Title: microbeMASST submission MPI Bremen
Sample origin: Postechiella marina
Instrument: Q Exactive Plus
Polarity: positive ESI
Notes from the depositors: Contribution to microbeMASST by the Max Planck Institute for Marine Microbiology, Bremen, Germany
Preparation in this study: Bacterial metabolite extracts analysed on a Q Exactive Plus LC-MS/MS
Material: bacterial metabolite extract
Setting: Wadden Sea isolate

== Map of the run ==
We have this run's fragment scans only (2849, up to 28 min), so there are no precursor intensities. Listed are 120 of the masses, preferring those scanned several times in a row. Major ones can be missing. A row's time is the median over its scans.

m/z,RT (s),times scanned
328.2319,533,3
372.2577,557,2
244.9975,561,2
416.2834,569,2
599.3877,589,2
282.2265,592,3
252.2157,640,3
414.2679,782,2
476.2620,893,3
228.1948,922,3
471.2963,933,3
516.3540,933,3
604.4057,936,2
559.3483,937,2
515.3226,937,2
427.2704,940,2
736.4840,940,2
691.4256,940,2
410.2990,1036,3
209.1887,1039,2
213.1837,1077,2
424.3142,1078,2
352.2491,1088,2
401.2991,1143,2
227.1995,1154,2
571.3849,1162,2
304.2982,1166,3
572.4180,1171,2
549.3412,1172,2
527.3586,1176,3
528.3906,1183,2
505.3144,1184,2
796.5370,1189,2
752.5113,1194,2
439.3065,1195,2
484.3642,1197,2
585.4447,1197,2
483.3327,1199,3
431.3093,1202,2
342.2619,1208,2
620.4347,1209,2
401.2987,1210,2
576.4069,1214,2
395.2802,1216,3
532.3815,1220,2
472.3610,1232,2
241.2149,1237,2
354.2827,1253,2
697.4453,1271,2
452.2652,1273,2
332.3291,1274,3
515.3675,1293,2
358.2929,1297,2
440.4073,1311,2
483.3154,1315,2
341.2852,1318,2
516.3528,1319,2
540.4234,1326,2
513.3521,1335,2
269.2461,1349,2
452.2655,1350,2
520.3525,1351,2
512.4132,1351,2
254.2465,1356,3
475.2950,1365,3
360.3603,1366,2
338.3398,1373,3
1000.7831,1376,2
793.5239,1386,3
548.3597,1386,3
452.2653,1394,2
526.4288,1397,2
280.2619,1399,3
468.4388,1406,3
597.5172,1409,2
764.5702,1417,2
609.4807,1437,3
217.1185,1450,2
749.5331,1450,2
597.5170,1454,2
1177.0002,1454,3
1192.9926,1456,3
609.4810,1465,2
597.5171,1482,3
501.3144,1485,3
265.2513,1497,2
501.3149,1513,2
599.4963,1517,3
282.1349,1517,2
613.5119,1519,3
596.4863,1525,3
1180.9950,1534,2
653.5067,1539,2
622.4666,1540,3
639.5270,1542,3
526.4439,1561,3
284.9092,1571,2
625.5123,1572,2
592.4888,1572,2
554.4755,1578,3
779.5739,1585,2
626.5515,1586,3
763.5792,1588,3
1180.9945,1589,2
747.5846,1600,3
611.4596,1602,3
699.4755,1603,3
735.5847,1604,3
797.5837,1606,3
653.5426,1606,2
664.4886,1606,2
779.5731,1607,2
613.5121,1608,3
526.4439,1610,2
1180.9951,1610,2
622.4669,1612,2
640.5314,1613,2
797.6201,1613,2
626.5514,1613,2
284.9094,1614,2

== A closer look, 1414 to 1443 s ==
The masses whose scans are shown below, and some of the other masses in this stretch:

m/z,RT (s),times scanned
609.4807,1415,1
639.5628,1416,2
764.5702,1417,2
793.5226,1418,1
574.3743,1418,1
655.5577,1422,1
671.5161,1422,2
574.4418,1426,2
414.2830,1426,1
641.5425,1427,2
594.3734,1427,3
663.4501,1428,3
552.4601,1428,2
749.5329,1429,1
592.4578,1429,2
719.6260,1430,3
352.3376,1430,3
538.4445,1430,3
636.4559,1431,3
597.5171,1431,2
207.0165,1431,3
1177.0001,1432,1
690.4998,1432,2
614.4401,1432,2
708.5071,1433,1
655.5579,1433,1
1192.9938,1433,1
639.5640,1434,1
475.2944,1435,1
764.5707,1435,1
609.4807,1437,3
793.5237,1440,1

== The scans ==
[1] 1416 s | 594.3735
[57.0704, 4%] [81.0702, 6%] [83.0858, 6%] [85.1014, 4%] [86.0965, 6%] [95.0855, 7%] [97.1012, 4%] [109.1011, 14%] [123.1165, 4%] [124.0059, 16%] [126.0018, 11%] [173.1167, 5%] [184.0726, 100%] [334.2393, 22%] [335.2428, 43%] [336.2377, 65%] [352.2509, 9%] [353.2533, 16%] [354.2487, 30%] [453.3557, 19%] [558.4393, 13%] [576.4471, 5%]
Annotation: The ion is C29H57NO9P+. Estimated probability 0.93. Class: Glycerophospholipids.
Peak assignments: 57.0704 C4H9+; 81.0702 C6H9+; 83.0858 C6H11+; 85.1014 C6H13+; 86.0965 C5H12N+; 95.0855 C7H11+; 97.1012 C7H13+; 109.1011 C8H13+; 123.1165 C9H15+; 173.1167 C9H17O3+; 184.0726 C5H15NO4P+; 335.2428 C17H35O6+; 336.2377 C16H34NO6+; 453.3557 C27H49O5+

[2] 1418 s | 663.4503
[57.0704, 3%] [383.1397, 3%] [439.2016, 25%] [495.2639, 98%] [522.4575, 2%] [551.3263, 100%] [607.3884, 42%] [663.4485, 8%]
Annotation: Putatively Tris(2,4-di-tert-butylphenyl)phosphate (C42H63O4P, [M+H]+): CC(C)(C)c1ccc(OP(=O)(Oc2ccc(C(C)(C)C)cc2C(C)(C)C)Oc2ccc(C(C)(C)C)cc2C(C)(C)C)c(C(C)(C)C)c1. Compound class: Organic acids and derivatives / Organic phosphoric acids and derivatives.
Peak assignments: 383.1397 C22H24O4P+; 439.2016 C26H32O4P+; 495.2639 C30H40O4P+; 551.3263 C34H48O4P+; 607.3884 C38H56O4P+ loss of C4H8; 663.4485 precursor

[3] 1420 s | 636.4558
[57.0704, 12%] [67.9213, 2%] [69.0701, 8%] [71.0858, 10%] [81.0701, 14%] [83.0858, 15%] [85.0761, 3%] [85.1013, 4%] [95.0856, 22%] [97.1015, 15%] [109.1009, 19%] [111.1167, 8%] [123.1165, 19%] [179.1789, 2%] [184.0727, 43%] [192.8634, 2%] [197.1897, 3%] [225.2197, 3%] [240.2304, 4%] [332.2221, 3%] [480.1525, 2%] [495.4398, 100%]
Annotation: The ion is C33H67NO8P+. Estimated probability 1.00. Class: Glycerophospholipids.
Peak assignments: 57.0704 C4H9+; 69.0701 C5H9+; 71.0858 C5H11+; 81.0701 C6H9+; 83.0858 C6H11+; 95.0856 C7H11+; 97.1015 C7H13+; 109.1009 C8H13+; 111.1167 C8H15+; 123.1165 C9H15+; 184.0727 C5H15NO4P+; 495.4398 C31H59O4+

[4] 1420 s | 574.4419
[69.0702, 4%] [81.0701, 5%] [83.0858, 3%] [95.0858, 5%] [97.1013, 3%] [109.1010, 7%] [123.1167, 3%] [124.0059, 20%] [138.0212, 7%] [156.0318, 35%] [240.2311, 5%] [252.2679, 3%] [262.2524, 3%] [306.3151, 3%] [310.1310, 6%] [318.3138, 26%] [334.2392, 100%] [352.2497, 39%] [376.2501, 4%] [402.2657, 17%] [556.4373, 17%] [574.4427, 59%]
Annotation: The ion is C33H61NNaO5+. This ion alone may not settle the call.

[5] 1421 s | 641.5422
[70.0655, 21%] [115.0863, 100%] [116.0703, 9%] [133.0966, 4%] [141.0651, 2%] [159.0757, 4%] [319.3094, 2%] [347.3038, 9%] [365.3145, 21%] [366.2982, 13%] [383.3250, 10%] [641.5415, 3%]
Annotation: C37H73N2O6+; most likely C37H72N2O6 as [M+H]+. No structure assigned. Estimated probability 0.92. Class: Carboxylic acids and derivatives.
Peak assignments: 70.0655 C4H8N+; 115.0863 C5H11N2O+; 116.0703 C5H10NO2+; 347.3038 C22H39N2O+; 365.3145 C22H41N2O2+; 366.2982 C22H40NO3+; 383.3250 C22H43N2O3+; 641.5415 precursor
Candidates for C37H72N2O6 [M+H]+, with the chance of each: CC(C)CCCCCCCCCCCC(CC(=O)NC(CCCN)C(=O)O)OC(=O)CC(O)CCCCCCCCCC(C)C (in silico): 0.12; CC(C)CCCCCCCCCCCC(O)CC(=O)NC(CCCN)C(=O)OC(CCCCCCCCCC(C)C)CC(=O)O (in silico): 0.04; none of these: 0.84

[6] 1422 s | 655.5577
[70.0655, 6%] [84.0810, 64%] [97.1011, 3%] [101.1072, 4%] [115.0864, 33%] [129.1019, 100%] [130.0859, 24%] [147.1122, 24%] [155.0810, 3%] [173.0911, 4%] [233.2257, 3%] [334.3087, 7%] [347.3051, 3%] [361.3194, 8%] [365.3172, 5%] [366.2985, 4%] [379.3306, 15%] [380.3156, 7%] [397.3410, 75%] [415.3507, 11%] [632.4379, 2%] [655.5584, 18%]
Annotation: C38H75N2O6+; most likely C38H74N2O6 as [M+H]+. No structure assigned. Estimated probability 0.97. Class: Carboxylic acids and derivatives.
Peak assignments: 70.0655 C4H8N+; 84.0810 C5H10N+; 101.1072 C5H13N2+; 115.0864 C5H11N2O+; 129.1019 C6H13N2O+; 130.0859 C6H12NO2+; 147.1122 C6H15N2O2+; 173.0911 C7H13N2O3+; 334.3087 C22H40NO+; 365.3172 C22H41N2O2+; 379.3306 C23H43N2O2+; 380.3156 C23H42NO3+; 397.3410 C23H45N2O3+; 415.3507 C23H47N2O4+; 655.5584 precursor
Candidates for C38H74N2O6 [M+H]+, with the chance of each: CC(C)CCCCCCCCCCCC(CC(=O)NC(CCCCN)C(=O)O)OC(=O)CC(O)CCCCCCCCCC(C)C (in silico): 0.12; CC(C)CCCCCCCCCCCC(O)CC(=O)NC(CCCCN)C(=O)OC(CCCCCCCCCC(C)C)CC(=O)O (in silico): 0.04; none of these: 0.84

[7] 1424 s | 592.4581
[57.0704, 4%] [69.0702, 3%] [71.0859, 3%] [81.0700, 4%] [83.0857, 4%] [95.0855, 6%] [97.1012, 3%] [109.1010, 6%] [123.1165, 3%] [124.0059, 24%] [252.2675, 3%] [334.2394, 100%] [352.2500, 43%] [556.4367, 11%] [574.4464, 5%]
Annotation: C32H66NO6S+; most likely C32H65NO6S as [M+H]+. No structure assigned. Estimated probability 0.96. Class: Fatty Acyls.
Peak assignments: 81.0700 C6H9+; 83.0857 C6H11+; 95.0855 C7H11+; 109.1010 C8H13+; 124.0059 C2H6NO3S+; 334.2394 C17H36NO3S+; 352.2500 C17H38NO4S+; 556.4367 C32H62NO4S+ loss of 2 H2O
Candidates for C32H65NO6S [M+H]+, with the chance of each: CC(C)CCCCCCCCCCCC(O)C(CS(=O)(=O)O)NC(=O)C(O)CCCCCCCCCCC(C)C: 0.23; CCCCCCCCCCCCCCC(O)C(CS(=O)(=O)O)NC(=O)C(O)CCCCCCCCCCCCC: 0.03; none of these: 0.74

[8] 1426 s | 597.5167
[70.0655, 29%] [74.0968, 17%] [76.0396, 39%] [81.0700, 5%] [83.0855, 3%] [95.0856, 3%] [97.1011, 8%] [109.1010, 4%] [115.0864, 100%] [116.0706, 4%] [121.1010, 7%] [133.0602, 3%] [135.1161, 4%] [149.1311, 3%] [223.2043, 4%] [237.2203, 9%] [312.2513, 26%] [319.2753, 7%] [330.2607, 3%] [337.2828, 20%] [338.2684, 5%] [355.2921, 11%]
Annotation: [M+H]+ of C35H68N2O5; a weak lead is 5-amino-2-(9-decanoyloxyicosanoylamino)pentanoic acid, CCCCCCCCCCCC(CCCCCCCC(=O)NC(CCCN)C(=O)O)OC(=O)CCCCCCCCC or something close to it. Estimated probability 0.53. Class: Carboxylic acids and derivatives.
Peak assignments: 70.0655 C4H8N+; 74.0968 C4H12N+; 76.0396 C2H6NO2+; 81.0700 C6H9+; 97.1011 C7H13+; 109.1010 C8H13+; 115.0864 C5H11N2O+; 121.1010 C9H13+; 135.1161 C10H15+; 237.2203 C16H29O+; 319.2753 C20H35N2O+; 338.2684 C20H36NO3+

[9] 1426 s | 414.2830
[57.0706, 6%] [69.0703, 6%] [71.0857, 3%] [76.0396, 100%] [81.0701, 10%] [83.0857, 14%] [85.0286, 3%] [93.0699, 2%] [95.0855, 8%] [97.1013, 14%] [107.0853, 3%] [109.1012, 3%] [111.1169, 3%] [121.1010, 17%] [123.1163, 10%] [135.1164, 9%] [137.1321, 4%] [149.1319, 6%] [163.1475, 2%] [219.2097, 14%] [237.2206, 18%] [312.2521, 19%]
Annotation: C22H40NO6+; most likely C22H39NO6 as [M+H]+. No structure assigned. Estimated probability 0.97. Class: Carboxylic acids and derivatives.
Peak assignments: 57.0706 C4H9+; 69.0703 C5H9+; 76.0396 C2H6NO2+; 81.0701 C6H9+; 83.0857 C6H11+; 95.0855 C7H11+; 97.1013 C7H13+; 121.1010 C9H13+; 123.1163 C9H15+; 135.1164 C10H15+; 149.1319 C11H17+; 219.2097 C16H27+; 237.2206 C16H29O+; 312.2521 C18H34NO3+

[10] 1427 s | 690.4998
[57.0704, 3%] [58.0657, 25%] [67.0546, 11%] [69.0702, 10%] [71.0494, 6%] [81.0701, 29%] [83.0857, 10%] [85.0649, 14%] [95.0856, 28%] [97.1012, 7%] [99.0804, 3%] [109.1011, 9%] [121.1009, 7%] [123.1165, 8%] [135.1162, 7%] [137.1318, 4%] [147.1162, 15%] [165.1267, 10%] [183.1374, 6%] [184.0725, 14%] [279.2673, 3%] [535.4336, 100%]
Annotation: Tentative composition C37H73NO8P+. This scan alone may not settle the call. Estimated probability 0.65.
Peak assignments: 58.0657 C3H8N+; 67.0546 C5H7+; 69.0702 C5H9+; 71.0494 C4H7O+; 81.0701 C6H9+; 83.0857 C6H11+; 85.0649 C5H9O+; 95.0856 C7H11+; 97.1012 C7H13+; 109.1011 C8H13+; 121.1009 C9H13+; 123.1165 C9H15+; 135.1162 C10H15+; 137.1318 C10H17+; 147.1162 C11H15+; 165.1267 C11H17O+; 183.1374 C11H19O2+; 184.0725 C5H15NO4P+; 535.4336 C33H59O5+

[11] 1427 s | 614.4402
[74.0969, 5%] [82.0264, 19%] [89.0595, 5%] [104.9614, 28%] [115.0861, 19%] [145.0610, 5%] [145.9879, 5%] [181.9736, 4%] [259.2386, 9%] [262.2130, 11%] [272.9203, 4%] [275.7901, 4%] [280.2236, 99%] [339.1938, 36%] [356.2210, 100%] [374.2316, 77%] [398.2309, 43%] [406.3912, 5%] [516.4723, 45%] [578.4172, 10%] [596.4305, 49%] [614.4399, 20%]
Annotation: Tentative composition C32H65NNaO6S+. Estimated probability 0.54.
Peak assignments: 74.0969 C4H12N+; 82.0264 C2H5NNaO+; 104.9614 H2NaO3S+; 145.9879 C2H5NNaO3S+; 181.9736 CH5NNaO6S+; 262.2130 C15H29NNaO+; 280.2236 C15H31NNaO2+; 356.2210 C17H35NNaO3S+; 374.2316 C17H37NNaO4S+; 516.4723 C32H63NNaO2+ loss of H2O4S; 596.4305 C32H63NNaO5S+ loss of H2O; 614.4399 precursor
Candidates for C32H65NO6S [M+Na]+, with the chance of each: CC(C)CCCCCCCCCCCC(O)C(CS(=O)(=O)O)NC(=O)C(O)CCCCCCCCCCC(C)C: 0.19; none of these: 0.81

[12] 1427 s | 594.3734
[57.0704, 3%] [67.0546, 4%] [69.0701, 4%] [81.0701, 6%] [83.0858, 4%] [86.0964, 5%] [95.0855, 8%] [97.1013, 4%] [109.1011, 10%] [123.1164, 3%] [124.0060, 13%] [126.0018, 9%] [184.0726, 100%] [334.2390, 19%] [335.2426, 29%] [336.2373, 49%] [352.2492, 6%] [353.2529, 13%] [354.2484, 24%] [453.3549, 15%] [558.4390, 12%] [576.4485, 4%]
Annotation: The ion is C29H57NO9P+. Estimated probability 0.93. Class: Glycerophospholipids.
Peak assignments: 81.0701 C6H9+; 86.0964 C5H12N+; 95.0855 C7H11+; 97.1013 C7H13+; 109.1011 C8H13+; 184.0726 C5H15NO4P+; 335.2426 C17H35O6+; 336.2373 C16H34NO6+; 352.2492 C20H34NO4+; 453.3549 C27H49O5+

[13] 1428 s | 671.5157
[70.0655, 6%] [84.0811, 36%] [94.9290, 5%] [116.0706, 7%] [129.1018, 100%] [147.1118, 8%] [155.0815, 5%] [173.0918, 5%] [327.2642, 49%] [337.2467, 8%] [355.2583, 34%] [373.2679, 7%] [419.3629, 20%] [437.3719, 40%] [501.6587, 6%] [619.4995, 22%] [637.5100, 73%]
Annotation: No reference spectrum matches. Formula: undetermined. Small ions: 173.0918 C7H13N2O3+, 129.1018 C6H13N2O+, 116.0706 C5H10NO2+, 84.0811 C5H10N+, 70.0655 C4H8N+.

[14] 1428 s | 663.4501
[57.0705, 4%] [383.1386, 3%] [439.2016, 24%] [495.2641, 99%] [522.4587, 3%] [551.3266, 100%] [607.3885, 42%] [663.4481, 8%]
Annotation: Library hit: Tris(2,4-di-tert-butylphenyl)phosphate; C42H63O4P; [M+H]+; CC(C)(C)c1ccc(OP(=O)(Oc2ccc(C(C)(C)C)cc2C(C)(C)C)Oc2ccc(C(C)(C)C)cc2C(C)(C)C)c(C(C)(C)C)c1. Compound class: Organic phosphoric acids and derivatives.
Peak assignments: 383.1386 C22H24O4P+; 439.2016 C26H32O4P+; 495.2641 C30H40O4P+; 551.3266 C34H48O4P+; 607.3885 C38H56O4P+ loss of C4H8; 663.4481 precursor

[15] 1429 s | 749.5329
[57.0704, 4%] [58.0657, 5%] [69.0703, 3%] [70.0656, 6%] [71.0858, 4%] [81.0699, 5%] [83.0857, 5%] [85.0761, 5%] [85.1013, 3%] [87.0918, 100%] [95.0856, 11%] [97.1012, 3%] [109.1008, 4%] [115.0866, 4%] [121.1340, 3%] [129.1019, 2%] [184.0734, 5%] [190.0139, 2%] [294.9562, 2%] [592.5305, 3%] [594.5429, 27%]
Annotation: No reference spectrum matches. Formula: undetermined. Small ions: 95.0856 C7H11+, 87.0918 C4H11N2+, 70.0656 C4H8N+, 58.0657 C3H8N+.

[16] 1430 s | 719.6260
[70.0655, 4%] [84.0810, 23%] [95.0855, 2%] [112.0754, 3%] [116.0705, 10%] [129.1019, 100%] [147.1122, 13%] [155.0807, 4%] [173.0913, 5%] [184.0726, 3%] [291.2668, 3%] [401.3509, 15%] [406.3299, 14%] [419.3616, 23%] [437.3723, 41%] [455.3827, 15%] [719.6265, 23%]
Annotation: [M+H]+ of C44H82N2O5; a weak lead is CCCCCCCC=CCCCCCCCC(=O)OC(CCCC=CCCCCCCCC)CCCCCCCC(=O)NC(CCCN)C(=O)O or something close to it. Estimated probability 0.52. Class: Carboxylic acids and derivatives.
Peak assignments: 70.0655 C4H8N+; 84.0810 C5H10N+; 116.0705 C5H10NO2+; 129.1019 C6H13N2O+; 147.1122 C6H15N2O2+; 155.0807 C7H11N2O2+; 173.0913 C7H13N2O3+; 401.3509 C26H45N2O+; 406.3299 C25H44NO3+; 419.3616 C26H47N2O2+; 437.3723 C26H49N2O3+; 455.3827 C26H51N2O4+; 719.6265 precursor

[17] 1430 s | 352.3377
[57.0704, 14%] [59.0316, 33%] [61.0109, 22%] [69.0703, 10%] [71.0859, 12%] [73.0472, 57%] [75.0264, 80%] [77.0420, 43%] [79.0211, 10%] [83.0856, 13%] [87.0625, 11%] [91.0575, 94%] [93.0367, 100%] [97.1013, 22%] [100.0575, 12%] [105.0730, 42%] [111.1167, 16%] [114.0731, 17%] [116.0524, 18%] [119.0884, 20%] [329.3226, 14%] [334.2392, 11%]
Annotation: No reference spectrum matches. Formula: undetermined. Small ions: 111.1167 C8H15+, 97.1013 C7H13+, 83.0856 C6H11+, 71.0859 C5H11+, 69.0703 C5H9+, 57.0704 C4H9+.

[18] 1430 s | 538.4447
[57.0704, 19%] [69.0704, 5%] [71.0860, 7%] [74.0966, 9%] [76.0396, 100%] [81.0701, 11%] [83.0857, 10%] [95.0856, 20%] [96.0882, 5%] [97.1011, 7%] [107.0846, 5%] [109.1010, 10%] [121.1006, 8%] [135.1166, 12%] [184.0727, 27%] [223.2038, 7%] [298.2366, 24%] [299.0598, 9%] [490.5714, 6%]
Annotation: [M+H]+ of C32H59NO5; a weak lead is CCCCCC=CCCCCCCCC(=O)OC(CCCCCCC)CCCCCCC(=O)NCC(=O)O or something close to it. Estimated probability 0.51. Class: Carboxylic acids and derivatives.
Peak assignments: 57.0704 C4H9+; 69.0704 C5H9+; 71.0860 C5H11+; 74.0966 C4H12N+; 76.0396 C2H6NO2+; 81.0701 C6H9+; 83.0857 C6H11+; 95.0856 C7H11+; 97.1011 C7H13+; 107.0846 C8H11+; 109.1010 C8H13+; 121.1006 C9H13+; 135.1166 C10H15+; 298.2366 C17H32NO3+

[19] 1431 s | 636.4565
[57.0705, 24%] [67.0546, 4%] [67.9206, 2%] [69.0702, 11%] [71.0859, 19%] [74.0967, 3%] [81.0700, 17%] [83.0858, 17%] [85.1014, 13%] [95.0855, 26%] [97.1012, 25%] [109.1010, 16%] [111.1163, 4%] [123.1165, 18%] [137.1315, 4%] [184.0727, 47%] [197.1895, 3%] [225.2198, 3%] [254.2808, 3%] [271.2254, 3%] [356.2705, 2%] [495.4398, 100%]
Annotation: The ion is C33H67NO8P+. Estimated probability 1.00. Class: Glycerophospholipids.
Peak assignments: 57.0705 C4H9+; 67.0546 C5H7+; 69.0702 C5H9+; 71.0859 C5H11+; 81.0700 C6H9+; 83.0858 C6H11+; 85.1014 C6H13+; 95.0855 C7H11+; 97.1012 C7H13+; 109.1010 C8H13+; 111.1163 C8H15+; 123.1165 C9H15+; 137.1315 C10H17+; 184.0727 C5H15NO4P+; 495.4398 C31H59O4+

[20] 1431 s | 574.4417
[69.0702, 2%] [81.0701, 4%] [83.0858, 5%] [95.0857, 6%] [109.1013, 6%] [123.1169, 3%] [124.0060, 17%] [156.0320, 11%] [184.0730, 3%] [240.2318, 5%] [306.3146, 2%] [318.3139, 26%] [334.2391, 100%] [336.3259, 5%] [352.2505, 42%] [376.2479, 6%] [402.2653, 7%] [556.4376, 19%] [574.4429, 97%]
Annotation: Tentative composition C33H61NNaO5+. This ion alone may not settle the call.

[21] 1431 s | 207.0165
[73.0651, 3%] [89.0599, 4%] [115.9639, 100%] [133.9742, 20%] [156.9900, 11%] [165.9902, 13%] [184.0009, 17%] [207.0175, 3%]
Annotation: Reads as inorganic or metal-containing ion. Estimated probability 0.80.

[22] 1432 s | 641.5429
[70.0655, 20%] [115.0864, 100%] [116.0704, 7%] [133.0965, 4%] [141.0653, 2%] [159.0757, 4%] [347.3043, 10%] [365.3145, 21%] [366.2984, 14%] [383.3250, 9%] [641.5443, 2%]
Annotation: C37H73N2O6+; most likely C37H72N2O6 as [M+H]+. No structure assigned. Estimated probability 0.92. Class: Carboxylic acids and derivatives.
Peak assignments: 70.0655 C4H8N+; 115.0864 C5H11N2O+; 116.0704 C5H10NO2+; 159.0757 C6H11N2O3+; 347.3043 C22H39N2O+; 365.3145 C22H41N2O2+; 366.2984 C22H40NO3+; 383.3250 C22H43N2O3+; 641.5443 precursor
Candidates for C37H72N2O6 [M+H]+, with the chance of each: CC(C)CCCCCCCCCCCC(CC(=O)NC(CCCN)C(=O)O)OC(=O)CC(O)CCCCCCCCCC(C)C (in silico): 0.12; CC(C)CCCCCCCCCCCC(O)CC(=O)NC(CCCN)C(=O)OC(CCCCCCCCCC(C)C)CC(=O)O (in silico): 0.04; none of these: 0.84

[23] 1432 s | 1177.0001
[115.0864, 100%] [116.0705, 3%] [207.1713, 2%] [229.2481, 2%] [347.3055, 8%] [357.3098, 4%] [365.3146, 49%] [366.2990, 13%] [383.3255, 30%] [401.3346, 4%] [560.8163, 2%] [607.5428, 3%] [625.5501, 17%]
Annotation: [2M+NH4]+ of C35H65NO5; a weak lead is 2-[9-[(Z)-hexadec-9-enoyl]oxyheptadecanoylamino]acetic acid, CCCCCCC=CCCCCCCCC(=O)OC(CCCCCCCC)CCCCCCCC(=O)NCC(=O)O or something close to it. Estimated probability 0.52. Class: Carboxylic acids and derivatives. This ion alone may not settle the call.
Peak assignments: 115.0864 C5H11N2O+; 347.3055 C22H39N2O+; 357.3098 C20H41N2O3+; 365.3146 C22H41N2O2+; 366.2990 C22H40NO3+; 383.3255 C22H43N2O3+

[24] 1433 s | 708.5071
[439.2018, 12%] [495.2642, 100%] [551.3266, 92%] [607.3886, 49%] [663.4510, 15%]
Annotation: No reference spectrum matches. Candidate ion formulas, none certain: C46H66N3O3+, score 0.09. Mass differences fit C2H7N to 663.4510.

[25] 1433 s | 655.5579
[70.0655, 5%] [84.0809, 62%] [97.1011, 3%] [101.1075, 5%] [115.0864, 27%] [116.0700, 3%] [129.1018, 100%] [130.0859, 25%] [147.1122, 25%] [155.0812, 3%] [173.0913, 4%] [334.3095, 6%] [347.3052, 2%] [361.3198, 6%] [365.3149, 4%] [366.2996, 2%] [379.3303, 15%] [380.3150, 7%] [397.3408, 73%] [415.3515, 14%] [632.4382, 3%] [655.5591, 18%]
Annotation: C38H75N2O6+; most likely C38H74N2O6 as [M+H]+. No structure assigned. Estimated probability 0.97. Class: Carboxylic acids and derivatives.
Peak assignments: 70.0655 C4H8N+; 84.0809 C5H10N+; 101.1075 C5H13N2+; 115.0864 C5H11N2O+; 129.1018 C6H13N2O+; 130.0859 C6H12NO2+; 147.1122 C6H15N2O2+; 173.0913 C7H13N2O3+; 334.3095 C22H40NO+; 365.3149 C22H41N2O2+; 379.3303 C23H43N2O2+; 380.3150 C23H42NO3+; 397.3408 C23H45N2O3+; 415.3515 C23H47N2O4+; 655.5591 precursor
Candidates for C38H74N2O6 [M+H]+, with the chance of each: CC(C)CCCCCCCCCCCC(CC(=O)NC(CCCCN)C(=O)O)OC(=O)CC(O)CCCCCCCCCC(C)C (in silico): 0.12; CC(C)CCCCCCCCCCCC(O)CC(=O)NC(CCCCN)C(=O)OC(CCCCCCCCCC(C)C)CC(=O)O (in silico): 0.04; none of these: 0.84

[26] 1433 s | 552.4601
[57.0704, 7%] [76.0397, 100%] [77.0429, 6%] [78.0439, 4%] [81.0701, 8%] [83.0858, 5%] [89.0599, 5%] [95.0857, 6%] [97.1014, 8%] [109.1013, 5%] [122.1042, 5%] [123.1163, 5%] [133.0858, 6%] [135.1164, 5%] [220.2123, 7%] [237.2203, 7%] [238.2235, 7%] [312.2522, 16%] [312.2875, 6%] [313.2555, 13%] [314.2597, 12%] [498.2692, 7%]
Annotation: C33H62NO5+; most likely C33H61NO5 as [M+H]+. No structure assigned. Estimated probability 0.81.
Peak assignments: 57.0704 C4H9+; 76.0397 C2H6NO2+; 81.0701 C6H9+; 83.0858 C6H11+; 95.0857 C7H11+; 97.1014 C7H13+; 109.1013 C8H13+; 123.1163 C9H15+; 135.1164 C10H15+; 237.2203 C16H29O+; 312.2522 C18H34NO3+
Candidates for C33H61NO5 [M+H]+, with the chance of each: CC(C)CCCCCCCC=CCCC(=O)OC(CCCCCCCCCCC(C)C)CC(=O)NCC(=O)O: 0.14; 2-[7-[(Z)-icos-11-enoyl]oxyundecanoylamino]acetic acid, CCCCCCCCC=CCCCCCCCCCC(=O)OC(CCCC)CCCCCC(=O)NCC(=O)O: 0.08; 2-[8-[(Z)-pentadec-9-enoyl]oxyhexadecanoylamino]acetic acid, CCCCCC=CCCCCCCCC(=O)OC(CCCCCCCC)CCCCCCC(=O)NCC(=O)O: 0.07; 2-[7-[(Z)-henicos-11-enoyl]oxydecanoylamino]acetic acid, CCCCCCCCCC=CCCCCCCCCCC(=O)OC(CCC)CCCCCC(=O)NCC(=O)O: 0.07; CCCCCCCC=CCCCCCCCC(=O)OC(CCCCCC)CCCCCCC(=O)NCC(=O)O: 0.06; none of these: 0.58

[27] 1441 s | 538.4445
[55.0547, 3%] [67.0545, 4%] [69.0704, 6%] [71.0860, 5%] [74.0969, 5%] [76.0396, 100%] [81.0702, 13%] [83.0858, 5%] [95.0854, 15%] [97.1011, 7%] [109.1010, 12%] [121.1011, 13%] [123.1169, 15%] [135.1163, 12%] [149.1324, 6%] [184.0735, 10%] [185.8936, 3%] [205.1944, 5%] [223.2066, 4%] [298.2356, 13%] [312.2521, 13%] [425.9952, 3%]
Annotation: [M+H]+ of C32H59NO5; a weak lead is CCCCCC=CCCCCCCCC(=O)OC(CCCCCCC)CCCCCCC(=O)NCC(=O)O or something close to it. Estimated probability 0.51. Class: Carboxylic acids and derivatives.
Peak assignments: 67.0545 C5H7+; 69.0704 C5H9+; 71.0860 C5H11+; 74.0969 C4H12N+; 76.0396 C2H6NO2+; 81.0702 C6H9+; 83.0858 C6H11+; 95.0854 C7H11+; 97.1011 C7H13+; 109.1010 C8H13+; 121.1011 C9H13+; 123.1169 C9H15+; 135.1163 C10H15+; 149.1324 C11H17+; 205.1944 C15H25+; 312.2521 C18H34NO3+

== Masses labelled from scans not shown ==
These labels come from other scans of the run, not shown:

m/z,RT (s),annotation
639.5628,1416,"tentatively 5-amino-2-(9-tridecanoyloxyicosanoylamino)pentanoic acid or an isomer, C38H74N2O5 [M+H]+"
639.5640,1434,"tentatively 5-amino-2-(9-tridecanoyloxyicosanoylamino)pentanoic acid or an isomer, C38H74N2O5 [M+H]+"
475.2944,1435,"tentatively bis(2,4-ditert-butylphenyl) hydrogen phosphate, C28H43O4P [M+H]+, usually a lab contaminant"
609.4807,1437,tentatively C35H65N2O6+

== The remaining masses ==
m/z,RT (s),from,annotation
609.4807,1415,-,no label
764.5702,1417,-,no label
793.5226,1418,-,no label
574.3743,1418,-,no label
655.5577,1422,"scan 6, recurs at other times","probably C38H74N2O6 [M+H]+ (perhaps background, or a peak's tail)"
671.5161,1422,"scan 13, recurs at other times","no label (perhaps background, or a peak's tail)"
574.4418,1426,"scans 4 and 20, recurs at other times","probably C33H61NNaO5+ (perhaps background, or a peak's tail)"
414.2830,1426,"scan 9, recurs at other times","probably C22H39NO6 [M+H]+ (perhaps background, or a peak's tail)"
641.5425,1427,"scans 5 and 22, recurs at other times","probably C37H72N2O6 [M+H]+ (perhaps background, or a peak's tail)"
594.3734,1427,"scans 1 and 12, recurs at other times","C29H57NO9P+ (perhaps background, or a peak's tail)"
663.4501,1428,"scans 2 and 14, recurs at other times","putatively Tris(2,4-di-tert-butylphenyl)phosphate, C42H63O4P [M+H]+, usually a lab contaminant (perhaps background, or a peak's tail)"
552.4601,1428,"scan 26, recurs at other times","probably C33H61NO5 [M+H]+ (perhaps background, or a peak's tail)"
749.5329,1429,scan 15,no label
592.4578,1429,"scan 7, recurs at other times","probably C32H65NO6S [M+H]+ (perhaps background, or a peak's tail)"
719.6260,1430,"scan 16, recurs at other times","tentatively CCCCCCCC=CCCCCCCCC(=O)OC(CCCC=CCCCCCCCC)CCCCCCCC(=O)NC(CCCN)C(=O)O or an isomer, C44H82N2O5 [M+H]+ (perhaps background, or a peak's tail)"
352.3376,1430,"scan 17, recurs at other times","no label (perhaps background, or a peak's tail)"
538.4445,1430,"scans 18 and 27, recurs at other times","tentatively CCCCCC=CCCCCCCCC(=O)OC(CCCCCCC)CCCCCCC(=O)NCC(=O)O or an isomer, C32H59NO5 [M+H]+ (perhaps background, or a peak's tail)"
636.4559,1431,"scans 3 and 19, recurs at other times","C33H67NO8P+ (perhaps background, or a peak's tail)"
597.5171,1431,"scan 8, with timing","tentatively 5-amino-2-(9-decanoyloxyicosanoylamino)pentanoic acid or an isomer, C35H68N2O5 [M+H]+, though it may just be [M+NH4]+ of the molecule that gives 1177.0001 (C35H65NO5)"
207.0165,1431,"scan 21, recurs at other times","probably an inorganic or metal-containing ion (perhaps background, or a peak's tail)"
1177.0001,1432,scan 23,"tentatively 2-[9-[(Z)-hexadec-9-enoyl]oxyheptadecanoylamino]acetic acid or an isomer, C35H65NO5 [2M+NH4]+"
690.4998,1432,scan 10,tentatively C37H73NO8P+
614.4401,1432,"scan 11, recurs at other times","tentatively C32H65NNaO6S+ (perhaps background, or a peak's tail)"
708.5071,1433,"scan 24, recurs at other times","no label (perhaps background, or a peak's tail)"
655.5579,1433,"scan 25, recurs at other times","probably C38H74N2O6 [M+H]+ (perhaps background, or a peak's tail)"
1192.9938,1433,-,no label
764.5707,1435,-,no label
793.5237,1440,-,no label